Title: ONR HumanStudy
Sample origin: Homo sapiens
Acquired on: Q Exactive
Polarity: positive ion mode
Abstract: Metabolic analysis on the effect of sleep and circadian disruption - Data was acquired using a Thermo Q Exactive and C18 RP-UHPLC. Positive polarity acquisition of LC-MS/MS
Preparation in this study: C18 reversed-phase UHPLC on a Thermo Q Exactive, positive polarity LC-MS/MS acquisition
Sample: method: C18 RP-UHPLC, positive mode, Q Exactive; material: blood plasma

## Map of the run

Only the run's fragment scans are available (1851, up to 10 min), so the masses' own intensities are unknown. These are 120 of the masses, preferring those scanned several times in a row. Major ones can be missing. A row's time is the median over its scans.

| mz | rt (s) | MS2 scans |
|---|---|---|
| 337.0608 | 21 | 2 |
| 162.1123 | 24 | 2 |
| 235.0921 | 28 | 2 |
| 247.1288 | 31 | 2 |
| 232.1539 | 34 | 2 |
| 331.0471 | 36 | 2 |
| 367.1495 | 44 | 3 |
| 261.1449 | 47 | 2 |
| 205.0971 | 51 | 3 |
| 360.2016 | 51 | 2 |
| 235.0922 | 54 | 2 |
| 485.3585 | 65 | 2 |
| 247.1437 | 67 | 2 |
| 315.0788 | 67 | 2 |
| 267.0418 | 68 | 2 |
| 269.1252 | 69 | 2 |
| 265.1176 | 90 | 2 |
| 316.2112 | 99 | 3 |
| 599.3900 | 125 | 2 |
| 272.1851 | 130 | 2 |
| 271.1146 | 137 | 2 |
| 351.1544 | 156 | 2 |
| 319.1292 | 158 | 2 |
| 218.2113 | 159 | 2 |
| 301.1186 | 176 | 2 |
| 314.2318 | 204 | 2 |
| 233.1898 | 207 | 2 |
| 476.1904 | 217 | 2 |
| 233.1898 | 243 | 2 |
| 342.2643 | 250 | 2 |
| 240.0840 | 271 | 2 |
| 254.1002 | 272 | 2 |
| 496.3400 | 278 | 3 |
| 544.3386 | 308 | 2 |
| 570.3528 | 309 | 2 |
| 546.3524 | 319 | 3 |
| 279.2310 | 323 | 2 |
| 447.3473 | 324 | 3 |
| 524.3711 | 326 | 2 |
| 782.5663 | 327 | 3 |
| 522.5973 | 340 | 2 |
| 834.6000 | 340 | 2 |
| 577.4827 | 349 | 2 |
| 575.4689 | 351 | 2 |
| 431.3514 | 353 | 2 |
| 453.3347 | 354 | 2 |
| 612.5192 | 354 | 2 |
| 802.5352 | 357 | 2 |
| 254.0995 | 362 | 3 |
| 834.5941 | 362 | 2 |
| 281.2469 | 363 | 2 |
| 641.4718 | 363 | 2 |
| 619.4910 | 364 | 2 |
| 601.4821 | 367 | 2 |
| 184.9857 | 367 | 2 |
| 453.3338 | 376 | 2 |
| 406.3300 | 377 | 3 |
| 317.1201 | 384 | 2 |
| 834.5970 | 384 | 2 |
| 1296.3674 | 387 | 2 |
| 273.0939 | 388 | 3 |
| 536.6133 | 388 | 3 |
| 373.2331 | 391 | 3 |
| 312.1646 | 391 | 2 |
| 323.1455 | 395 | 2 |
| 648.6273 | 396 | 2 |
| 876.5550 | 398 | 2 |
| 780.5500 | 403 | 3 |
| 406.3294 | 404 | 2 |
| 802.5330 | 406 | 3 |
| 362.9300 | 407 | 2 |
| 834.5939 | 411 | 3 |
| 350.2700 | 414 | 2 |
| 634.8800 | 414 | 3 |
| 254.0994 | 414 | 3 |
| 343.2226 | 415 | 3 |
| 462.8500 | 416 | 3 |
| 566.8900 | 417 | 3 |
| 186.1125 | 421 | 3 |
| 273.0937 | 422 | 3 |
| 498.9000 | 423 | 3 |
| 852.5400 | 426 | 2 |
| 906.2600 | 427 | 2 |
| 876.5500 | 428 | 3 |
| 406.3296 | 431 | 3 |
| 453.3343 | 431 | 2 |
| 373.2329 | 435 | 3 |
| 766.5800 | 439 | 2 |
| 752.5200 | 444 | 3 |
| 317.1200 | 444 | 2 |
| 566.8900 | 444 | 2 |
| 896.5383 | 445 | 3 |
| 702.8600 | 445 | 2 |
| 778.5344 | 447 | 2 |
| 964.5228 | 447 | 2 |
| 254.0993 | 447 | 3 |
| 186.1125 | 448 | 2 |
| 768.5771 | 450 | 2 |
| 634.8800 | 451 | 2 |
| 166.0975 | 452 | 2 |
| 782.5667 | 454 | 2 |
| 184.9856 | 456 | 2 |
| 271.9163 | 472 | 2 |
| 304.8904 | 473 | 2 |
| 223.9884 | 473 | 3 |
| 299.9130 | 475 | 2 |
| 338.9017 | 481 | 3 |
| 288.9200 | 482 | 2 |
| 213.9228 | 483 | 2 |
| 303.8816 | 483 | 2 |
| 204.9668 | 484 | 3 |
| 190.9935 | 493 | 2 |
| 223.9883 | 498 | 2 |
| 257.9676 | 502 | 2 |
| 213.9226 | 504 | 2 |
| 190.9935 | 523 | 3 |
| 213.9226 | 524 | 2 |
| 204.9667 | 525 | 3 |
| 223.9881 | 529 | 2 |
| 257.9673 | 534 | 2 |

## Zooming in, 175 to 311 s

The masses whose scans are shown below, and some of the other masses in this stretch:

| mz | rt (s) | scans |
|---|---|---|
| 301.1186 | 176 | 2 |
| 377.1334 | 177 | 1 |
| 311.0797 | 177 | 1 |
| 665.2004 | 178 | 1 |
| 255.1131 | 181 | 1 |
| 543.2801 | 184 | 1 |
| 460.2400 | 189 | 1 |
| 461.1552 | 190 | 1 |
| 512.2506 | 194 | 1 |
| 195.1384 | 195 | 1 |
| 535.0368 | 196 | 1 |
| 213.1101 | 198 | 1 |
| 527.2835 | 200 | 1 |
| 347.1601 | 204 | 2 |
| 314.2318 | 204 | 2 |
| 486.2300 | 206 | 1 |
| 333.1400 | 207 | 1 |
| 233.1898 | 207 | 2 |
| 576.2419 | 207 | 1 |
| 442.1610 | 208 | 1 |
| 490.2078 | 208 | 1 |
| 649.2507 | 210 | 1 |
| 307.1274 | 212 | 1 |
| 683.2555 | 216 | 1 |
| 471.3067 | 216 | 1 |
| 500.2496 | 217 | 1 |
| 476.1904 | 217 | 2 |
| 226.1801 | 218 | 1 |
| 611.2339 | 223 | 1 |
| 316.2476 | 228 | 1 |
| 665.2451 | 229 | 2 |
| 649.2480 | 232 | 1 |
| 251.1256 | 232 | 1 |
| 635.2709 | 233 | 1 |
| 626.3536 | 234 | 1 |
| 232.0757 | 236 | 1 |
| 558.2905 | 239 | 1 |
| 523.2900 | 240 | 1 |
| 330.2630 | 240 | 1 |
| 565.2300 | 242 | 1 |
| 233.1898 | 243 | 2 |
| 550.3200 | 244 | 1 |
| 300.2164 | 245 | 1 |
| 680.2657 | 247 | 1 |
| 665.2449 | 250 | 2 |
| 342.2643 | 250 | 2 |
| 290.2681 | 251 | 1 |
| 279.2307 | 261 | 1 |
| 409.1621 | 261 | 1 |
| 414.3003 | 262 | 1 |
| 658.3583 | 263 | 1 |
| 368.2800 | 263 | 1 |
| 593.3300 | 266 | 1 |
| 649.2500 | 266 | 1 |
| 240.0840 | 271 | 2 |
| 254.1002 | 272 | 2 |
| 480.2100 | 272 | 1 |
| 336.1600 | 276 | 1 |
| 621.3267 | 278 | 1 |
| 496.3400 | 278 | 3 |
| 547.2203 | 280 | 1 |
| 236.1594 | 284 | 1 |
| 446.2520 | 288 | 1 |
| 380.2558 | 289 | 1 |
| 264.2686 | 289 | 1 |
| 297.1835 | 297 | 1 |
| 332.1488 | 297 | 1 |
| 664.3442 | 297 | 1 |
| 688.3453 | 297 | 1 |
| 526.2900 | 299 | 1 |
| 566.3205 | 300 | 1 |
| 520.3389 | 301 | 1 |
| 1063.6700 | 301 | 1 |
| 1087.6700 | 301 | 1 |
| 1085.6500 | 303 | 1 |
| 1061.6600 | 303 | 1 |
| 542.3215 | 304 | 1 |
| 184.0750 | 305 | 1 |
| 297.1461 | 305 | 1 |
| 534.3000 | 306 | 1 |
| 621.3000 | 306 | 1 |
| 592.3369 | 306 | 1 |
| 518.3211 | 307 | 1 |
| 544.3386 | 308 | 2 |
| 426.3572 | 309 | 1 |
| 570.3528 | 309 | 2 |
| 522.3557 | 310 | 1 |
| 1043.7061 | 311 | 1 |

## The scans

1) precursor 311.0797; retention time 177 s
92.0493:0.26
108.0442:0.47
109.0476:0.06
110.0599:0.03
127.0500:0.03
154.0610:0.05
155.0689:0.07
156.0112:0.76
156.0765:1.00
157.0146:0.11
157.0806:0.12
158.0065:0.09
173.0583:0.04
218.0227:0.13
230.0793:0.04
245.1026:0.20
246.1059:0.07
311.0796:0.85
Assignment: The ion is C12H15N4O4S+. Likely class: Benzene and substituted derivatives.

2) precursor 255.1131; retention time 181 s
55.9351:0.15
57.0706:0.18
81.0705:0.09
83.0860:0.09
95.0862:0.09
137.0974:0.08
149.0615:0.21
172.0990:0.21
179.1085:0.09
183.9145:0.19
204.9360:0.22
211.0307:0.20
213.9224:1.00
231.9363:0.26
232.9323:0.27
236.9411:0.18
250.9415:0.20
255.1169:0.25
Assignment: Small ions: 95.0862 C7H11+, 83.0860 C6H11+, 81.0705 C6H9+, 57.0706 C4H9+. No confident formula. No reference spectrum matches.

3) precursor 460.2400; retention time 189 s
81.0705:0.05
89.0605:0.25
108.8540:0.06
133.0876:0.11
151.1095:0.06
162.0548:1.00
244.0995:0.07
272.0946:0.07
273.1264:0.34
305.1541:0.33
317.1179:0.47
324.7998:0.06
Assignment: Small ions: 89.0605 C4H9O2+, 81.0705 C6H9+. No confident formula. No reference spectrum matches.

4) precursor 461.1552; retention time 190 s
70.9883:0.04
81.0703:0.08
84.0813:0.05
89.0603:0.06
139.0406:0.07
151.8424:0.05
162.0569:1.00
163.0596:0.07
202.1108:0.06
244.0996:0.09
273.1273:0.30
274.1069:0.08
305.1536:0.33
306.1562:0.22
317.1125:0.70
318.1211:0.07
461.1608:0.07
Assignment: Small ions: 89.0603 C4H9O2+, 84.0813 C5H10N+, 81.0703 C6H9+. No confident formula. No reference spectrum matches.

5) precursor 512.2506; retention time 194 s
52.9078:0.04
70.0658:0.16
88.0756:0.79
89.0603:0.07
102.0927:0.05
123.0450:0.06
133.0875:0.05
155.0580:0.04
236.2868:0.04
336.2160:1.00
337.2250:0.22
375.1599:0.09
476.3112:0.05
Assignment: Small ions: 123.0450 C7H7O2+, 89.0603 C4H9O2+, 88.0756 C4H10NO+, 70.0658 C4H8N+. No confident formula. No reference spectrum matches.

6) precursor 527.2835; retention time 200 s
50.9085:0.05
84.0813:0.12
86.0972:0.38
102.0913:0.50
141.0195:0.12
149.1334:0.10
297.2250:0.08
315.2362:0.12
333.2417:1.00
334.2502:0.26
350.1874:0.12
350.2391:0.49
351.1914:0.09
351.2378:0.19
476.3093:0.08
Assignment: Small ions: 149.1334 C11H17+, 86.0972 C5H12N+, 84.0813 C5H10N+. No confident formula. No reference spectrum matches.

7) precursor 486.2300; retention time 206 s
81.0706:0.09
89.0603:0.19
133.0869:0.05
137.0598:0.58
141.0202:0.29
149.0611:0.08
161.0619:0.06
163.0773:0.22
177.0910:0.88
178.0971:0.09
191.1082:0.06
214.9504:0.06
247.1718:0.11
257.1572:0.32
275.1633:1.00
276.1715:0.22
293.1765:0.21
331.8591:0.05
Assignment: The ion is C23H36NO10+.

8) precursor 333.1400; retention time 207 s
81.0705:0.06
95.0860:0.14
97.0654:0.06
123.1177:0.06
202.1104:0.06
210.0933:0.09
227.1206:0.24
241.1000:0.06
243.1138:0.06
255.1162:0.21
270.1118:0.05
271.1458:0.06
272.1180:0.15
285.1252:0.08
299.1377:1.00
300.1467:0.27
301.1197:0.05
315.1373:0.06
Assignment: Small ions: 123.1177 C9H15+, 97.0654 C6H9O+, 95.0860 C7H11+, 81.0705 C6H9+. No confident formula. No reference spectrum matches.

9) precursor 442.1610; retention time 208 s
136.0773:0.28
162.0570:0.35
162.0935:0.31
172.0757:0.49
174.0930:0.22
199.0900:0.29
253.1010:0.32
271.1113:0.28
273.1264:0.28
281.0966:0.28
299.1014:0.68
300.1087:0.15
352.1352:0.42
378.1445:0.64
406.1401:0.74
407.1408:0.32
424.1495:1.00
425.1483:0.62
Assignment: Neutral losses: H2O to 424.1495, 2 H2O to 406.1401, CH2O2 + H2O to 378.1445. No confident formula. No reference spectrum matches.

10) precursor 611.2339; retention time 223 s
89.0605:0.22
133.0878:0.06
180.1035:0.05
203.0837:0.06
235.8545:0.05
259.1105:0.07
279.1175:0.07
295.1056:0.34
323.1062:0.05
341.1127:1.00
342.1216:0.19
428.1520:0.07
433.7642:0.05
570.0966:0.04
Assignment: Ion C33H34F3N2O6+; neutral C33H33F3N2O6, RDBE 17; structure open.

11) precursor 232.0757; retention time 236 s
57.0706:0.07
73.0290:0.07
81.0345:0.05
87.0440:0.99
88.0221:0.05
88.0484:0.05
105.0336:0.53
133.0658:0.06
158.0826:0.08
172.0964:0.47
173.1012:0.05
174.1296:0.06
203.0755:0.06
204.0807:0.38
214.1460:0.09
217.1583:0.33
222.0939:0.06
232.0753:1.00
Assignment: Neutral losses: CO to 204.0807. Best ion formula, uncertain: C16H10NO+. This spectrum alone may not be enough to confirm it.

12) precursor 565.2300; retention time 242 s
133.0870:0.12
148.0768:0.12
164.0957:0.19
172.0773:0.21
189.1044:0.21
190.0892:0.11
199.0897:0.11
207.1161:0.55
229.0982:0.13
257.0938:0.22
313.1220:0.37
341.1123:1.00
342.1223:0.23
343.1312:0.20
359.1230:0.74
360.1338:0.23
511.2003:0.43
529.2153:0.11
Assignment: Formula C32H31F3N2O4 ([M+H]+), rings plus double bonds: 17. No structure assigned.

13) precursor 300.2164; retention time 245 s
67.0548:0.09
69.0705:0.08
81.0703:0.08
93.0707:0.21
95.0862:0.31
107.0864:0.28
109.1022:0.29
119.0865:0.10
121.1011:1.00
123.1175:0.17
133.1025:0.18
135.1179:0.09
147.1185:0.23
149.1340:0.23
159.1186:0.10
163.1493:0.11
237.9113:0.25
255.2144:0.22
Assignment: Best ion formula, uncertain: C16H30NO4+.

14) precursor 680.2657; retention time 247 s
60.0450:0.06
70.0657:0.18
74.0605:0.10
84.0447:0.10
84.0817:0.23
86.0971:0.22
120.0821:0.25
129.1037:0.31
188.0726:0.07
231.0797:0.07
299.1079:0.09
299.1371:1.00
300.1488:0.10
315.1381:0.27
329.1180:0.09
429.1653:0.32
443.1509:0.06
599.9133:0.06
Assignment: Small ions: 86.0971 C5H12N+, 84.0817 C5H10N+, 84.0447 C4H6NO+, 74.0605 C3H8NO+, 70.0657 C4H8N+. No confident formula. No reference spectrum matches.

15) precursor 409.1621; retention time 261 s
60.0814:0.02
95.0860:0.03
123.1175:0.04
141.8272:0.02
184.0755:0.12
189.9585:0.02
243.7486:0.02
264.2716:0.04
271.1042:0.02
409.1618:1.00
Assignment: Small ions: 123.1175 C9H15+, 95.0860 C7H11+, 60.0814 C3H10N+. No confident formula. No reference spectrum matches.

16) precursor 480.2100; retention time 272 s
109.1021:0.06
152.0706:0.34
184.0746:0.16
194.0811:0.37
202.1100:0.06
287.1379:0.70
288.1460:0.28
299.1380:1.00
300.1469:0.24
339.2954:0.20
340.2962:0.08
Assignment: Likely formula C26H29N3O6 ([M+H]+, ion C26H30N3O6+). Likely class: Tetrapyrroles and derivatives.
Chance of each structure for C26H29N3O6 [M+H]+:
- 0.22 C=CC1=C(C)C(=Cc2[nH]c(Cc3[nH]c(C=O)c(C)c3CCC(=O)O)c(CCC(=O)O)c2C)NC1=O
- 0.18 C=CC1=C(C)C(=O)NC1=Cc1[nH]c(Cc2[nH]c(C=O)c(C)c2CCC(=O)O)c(CCC(=O)O)c1C
- 0.60 not listed

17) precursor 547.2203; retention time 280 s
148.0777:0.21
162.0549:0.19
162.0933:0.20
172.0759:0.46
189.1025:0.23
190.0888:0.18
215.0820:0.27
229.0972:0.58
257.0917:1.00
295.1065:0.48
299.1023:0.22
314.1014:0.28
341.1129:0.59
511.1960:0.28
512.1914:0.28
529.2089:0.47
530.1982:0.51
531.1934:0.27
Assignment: Formula only (level 4): C27H27FN8O4, [M+H]+.

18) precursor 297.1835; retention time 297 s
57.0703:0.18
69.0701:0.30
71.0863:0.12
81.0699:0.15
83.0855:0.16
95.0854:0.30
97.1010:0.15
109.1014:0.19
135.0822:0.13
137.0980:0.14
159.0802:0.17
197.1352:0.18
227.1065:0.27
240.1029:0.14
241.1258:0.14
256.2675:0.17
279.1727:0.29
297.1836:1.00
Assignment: Neutral losses: H2O to 279.1727. Tentatively 4-Oxoretinoic acid, CC(C=CC1=C(C)C(=O)CCC1(C)C)=CC=CC(C)=CC(=O)O (C20H26O3, [M+H-H2O]+).
Chance of each structure for C20H26O3 [M+H-H2O]+:
- 0.58 4-Oxoretinoic acid, CC(C=CC1=C(C)C(=O)CCC1(C)C)=CC=CC(C)=CC(=O)O
- 0.42 not listed

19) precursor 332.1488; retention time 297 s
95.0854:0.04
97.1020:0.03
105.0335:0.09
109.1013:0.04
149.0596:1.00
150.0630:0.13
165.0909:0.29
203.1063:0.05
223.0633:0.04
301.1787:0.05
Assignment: Best structure, with high confidence: Diethylene glycol dibenzoate, O=C(OCCOCCOC(=O)c1ccccc1)c1ccccc1 (C18H18O5, [M+NH4]+). Likely class: Benzene and substituted derivatives.
Chance of each structure for C18H18O5 [M+NH4]+:
- 0.91 Diethylene glycol dibenzoate, O=C(OCCOCCOC(=O)c1ccccc1)c1ccccc1
- 0.09 not listed

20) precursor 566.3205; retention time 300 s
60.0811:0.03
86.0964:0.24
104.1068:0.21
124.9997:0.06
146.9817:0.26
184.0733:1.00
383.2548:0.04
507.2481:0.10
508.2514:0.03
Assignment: The ion is C28H50NNaO7P+. Likely class: Glycerophospholipids.

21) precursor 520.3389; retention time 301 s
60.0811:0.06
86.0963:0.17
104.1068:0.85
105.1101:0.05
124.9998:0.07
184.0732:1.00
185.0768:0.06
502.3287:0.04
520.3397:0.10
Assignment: Fragments are those of a lysophosphatidylcholine. Mass fits LPC 18:2, C26H50NO7P, as [M+H]+. Double-bond position and branching are not determined.

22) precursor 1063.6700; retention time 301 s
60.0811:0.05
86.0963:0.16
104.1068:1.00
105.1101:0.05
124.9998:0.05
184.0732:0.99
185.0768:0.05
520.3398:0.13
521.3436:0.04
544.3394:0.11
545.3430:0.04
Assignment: Small ions: 104.1068 C5H14NO+, 86.0963 C5H12N+. No confident formula. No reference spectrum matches.

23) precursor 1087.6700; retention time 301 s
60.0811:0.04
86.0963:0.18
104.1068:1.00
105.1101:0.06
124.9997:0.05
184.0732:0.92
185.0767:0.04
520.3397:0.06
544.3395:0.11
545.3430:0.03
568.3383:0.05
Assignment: Best ion formula, uncertain: C56H101N2O14P2+.

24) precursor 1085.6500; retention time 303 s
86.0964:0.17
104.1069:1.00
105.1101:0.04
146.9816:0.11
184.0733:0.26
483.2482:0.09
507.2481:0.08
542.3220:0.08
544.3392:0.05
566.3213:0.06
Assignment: Best ion formula, uncertain: C54H100N2NaO14P2+.

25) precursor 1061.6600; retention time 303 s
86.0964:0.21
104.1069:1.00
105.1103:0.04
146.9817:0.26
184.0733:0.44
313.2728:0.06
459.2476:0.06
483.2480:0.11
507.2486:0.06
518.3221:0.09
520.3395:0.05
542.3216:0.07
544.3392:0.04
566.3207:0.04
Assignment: Comes out with scan 21, and together they fit one molecule, C26H50NO7P, as [M+H]+ there and [2M+Na]+ here. The ion is then C52H100N2NaO14P2+.

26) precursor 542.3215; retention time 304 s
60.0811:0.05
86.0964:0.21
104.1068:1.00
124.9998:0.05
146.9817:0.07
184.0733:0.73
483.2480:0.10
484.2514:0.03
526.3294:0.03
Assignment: Elutes with scan 21, and together they fit one molecule, C26H50NO7P, as [M+H]+ there and [M+Na]+ here. Without that clue: Neutral losses: C3H9N to 483.2480. Probably LPC 20:5, C28H48NO7P, as [M+H]+.

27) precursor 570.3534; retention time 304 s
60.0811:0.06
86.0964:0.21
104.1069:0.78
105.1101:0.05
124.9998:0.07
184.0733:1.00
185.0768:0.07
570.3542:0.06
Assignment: Lipid: LPC 22:5 (C30H52NO7P, [M+H]+). The chain is known only by its carbons and double bonds.

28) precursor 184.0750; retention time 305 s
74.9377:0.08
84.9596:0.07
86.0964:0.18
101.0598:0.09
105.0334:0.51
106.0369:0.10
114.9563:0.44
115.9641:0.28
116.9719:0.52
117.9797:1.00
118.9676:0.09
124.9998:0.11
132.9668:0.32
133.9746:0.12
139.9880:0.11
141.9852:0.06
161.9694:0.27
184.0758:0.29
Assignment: The ion is C12H10NO+. Possibly formed in the source. Much of the strong signal is not assigned to this ion.

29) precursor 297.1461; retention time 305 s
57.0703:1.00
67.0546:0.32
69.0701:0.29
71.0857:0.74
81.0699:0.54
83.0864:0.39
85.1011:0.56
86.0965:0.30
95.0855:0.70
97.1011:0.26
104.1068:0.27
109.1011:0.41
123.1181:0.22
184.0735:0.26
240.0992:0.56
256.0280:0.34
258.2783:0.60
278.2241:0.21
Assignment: Best ion formula, uncertain: C14H21N2O5+. This spectrum alone may not be enough to confirm it.

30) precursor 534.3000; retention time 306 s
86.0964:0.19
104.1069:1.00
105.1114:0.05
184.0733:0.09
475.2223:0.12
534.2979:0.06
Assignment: Probably LPC 16:0, C24H50NO7P, as [M+K]+.

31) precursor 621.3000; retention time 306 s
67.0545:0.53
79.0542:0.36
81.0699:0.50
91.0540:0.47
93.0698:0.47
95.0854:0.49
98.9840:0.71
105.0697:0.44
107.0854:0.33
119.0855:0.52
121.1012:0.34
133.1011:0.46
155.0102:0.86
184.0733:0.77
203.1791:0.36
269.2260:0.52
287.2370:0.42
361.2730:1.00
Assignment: Small ions: 119.0855 C9H11+, 95.0854 C7H11+, 93.0698 C7H9+, 81.0699 C6H9+, 67.0545 C5H7+. No confident formula. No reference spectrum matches.

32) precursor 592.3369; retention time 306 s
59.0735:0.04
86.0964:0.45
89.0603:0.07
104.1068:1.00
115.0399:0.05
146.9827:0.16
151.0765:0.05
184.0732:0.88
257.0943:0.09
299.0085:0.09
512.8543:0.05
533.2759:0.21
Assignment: Elutes with scan 27, and together they fit one molecule, C30H52NO7P, as [M+H]+ there and [M+Na]+ here. Probably LPC 22:5, C30H52NO7P, as [M+Na]+. This ion alone may not settle the call.

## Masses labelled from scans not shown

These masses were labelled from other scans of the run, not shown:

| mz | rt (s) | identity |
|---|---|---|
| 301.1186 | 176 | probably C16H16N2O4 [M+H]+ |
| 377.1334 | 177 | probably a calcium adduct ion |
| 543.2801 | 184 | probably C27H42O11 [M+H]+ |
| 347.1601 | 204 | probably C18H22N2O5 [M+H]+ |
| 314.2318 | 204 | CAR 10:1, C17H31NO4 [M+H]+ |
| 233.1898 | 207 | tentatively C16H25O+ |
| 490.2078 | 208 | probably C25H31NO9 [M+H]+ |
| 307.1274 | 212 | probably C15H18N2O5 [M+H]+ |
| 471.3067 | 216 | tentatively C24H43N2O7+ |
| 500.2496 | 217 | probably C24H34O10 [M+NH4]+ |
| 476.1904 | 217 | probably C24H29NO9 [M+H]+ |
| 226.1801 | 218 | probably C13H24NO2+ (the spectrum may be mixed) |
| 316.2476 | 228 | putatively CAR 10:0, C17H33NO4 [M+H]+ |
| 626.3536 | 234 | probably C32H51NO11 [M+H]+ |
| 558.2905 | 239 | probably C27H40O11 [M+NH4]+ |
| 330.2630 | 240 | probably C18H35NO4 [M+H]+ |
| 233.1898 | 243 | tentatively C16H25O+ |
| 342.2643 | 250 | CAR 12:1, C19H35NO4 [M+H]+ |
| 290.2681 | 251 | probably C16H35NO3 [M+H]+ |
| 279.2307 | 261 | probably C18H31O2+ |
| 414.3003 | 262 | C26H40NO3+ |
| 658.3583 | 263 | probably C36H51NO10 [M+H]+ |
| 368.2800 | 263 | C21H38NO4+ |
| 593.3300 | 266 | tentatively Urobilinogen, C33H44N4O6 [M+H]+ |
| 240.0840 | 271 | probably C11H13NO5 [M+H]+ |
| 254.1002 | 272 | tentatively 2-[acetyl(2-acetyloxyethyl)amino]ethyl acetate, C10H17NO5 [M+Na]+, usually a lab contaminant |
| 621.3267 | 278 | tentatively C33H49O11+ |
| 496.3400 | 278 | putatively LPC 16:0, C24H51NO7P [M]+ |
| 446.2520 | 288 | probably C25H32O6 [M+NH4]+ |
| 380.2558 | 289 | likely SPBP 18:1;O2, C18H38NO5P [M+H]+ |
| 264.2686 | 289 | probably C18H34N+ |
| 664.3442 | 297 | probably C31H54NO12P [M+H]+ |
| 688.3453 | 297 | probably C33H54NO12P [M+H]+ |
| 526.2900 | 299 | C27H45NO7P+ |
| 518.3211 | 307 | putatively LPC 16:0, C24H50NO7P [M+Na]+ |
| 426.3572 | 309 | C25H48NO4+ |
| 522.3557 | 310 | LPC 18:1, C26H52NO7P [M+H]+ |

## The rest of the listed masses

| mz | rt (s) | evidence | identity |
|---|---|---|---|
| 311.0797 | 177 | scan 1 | C12H15N4O4S+ |
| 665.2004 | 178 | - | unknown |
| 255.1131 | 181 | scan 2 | unknown |
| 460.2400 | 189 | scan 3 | unknown |
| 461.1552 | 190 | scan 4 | unknown |
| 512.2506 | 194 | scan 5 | unknown |
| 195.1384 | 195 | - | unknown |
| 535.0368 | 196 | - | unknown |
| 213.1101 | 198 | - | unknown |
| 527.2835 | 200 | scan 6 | unknown |
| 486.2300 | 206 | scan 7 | C23H36NO10+ |
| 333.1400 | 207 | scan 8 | unknown |
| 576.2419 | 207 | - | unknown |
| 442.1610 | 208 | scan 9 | unknown |
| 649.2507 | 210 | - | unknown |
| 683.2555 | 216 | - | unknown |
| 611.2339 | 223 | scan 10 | C33H34F3N2O6+ |
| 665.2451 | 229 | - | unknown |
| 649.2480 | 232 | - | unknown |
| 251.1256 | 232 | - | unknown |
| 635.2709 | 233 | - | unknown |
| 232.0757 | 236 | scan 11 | tentatively C16H10NO+ |
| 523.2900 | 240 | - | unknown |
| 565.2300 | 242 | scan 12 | probably C32H31F3N2O4 [M+H]+ |
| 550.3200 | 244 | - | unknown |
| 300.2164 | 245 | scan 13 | tentatively C16H30NO4+ |
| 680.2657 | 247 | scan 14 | unknown |
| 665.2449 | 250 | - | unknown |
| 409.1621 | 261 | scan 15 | unknown |
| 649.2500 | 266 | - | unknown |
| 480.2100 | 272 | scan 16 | probably C26H29N3O6 [M+H]+ |
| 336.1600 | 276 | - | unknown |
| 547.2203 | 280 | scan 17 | probably C27H27FN8O4 [M+H]+ |
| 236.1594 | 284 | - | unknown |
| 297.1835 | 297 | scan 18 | tentatively 4-Oxoretinoic acid, C20H26O3 [M+H-H2O]+ |
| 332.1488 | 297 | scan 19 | Diethylene glycol dibenzoate, C18H18O5 [M+NH4]+, usually a lab contaminant |
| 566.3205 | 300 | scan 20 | C28H50NNaO7P+ |
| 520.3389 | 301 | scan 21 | LPC 18:2, C26H50NO7P [M+H]+ |
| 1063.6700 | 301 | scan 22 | unknown |
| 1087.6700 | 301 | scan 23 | tentatively C56H101N2O14P2+ |
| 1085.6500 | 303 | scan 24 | tentatively C54H100N2NaO14P2+ |
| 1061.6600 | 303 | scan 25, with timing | probably [2M+Na]+ of the molecule that gives 520.3389 (LPC 18:2) |
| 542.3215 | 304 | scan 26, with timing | likely LPC 20:5, C28H48NO7P [M+H]+, though it may just be [M+Na]+ of the molecule that gives 520.3389 (LPC 18:2) |
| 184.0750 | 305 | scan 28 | probably C12H10NO+ (the spectrum may be mixed) |
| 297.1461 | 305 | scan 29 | tentatively C14H21N2O5+ |
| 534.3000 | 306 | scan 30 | likely LPC 16:0, C24H50NO7P [M+K]+ |
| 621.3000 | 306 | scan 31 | unknown |
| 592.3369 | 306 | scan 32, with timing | probably [M+Na]+ of the molecule that gives 570.3528 (LPC 22:5) |
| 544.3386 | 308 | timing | probably [M+Na]+ of the molecule that gives 522.3557 (LPC 18:1) |
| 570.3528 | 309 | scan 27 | LPC 22:5, C30H52NO7P [M+H]+ |
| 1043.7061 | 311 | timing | probably [2M+H]+ of the molecule that gives 522.3557 (LPC 18:1) |

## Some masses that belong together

- At 301 s, 2 masses probably come from one molecule, LPC 18:2 (C26H50NO7P): 520.3389 [M+H]+ and 1061.6600 [2M+Na]+.
- At 309 s, 2 masses probably come from one molecule, LPC 22:5 (C30H52NO7P): 570.3528 [M+H]+ and 592.3369 [M+Na]+.
- At 310 s, 3 masses probably come from one molecule, LPC 18:1 (C26H52NO7P): 522.3557 [M+H]+, 544.3386 [M+Na]+ and 1043.7061 [2M+H]+.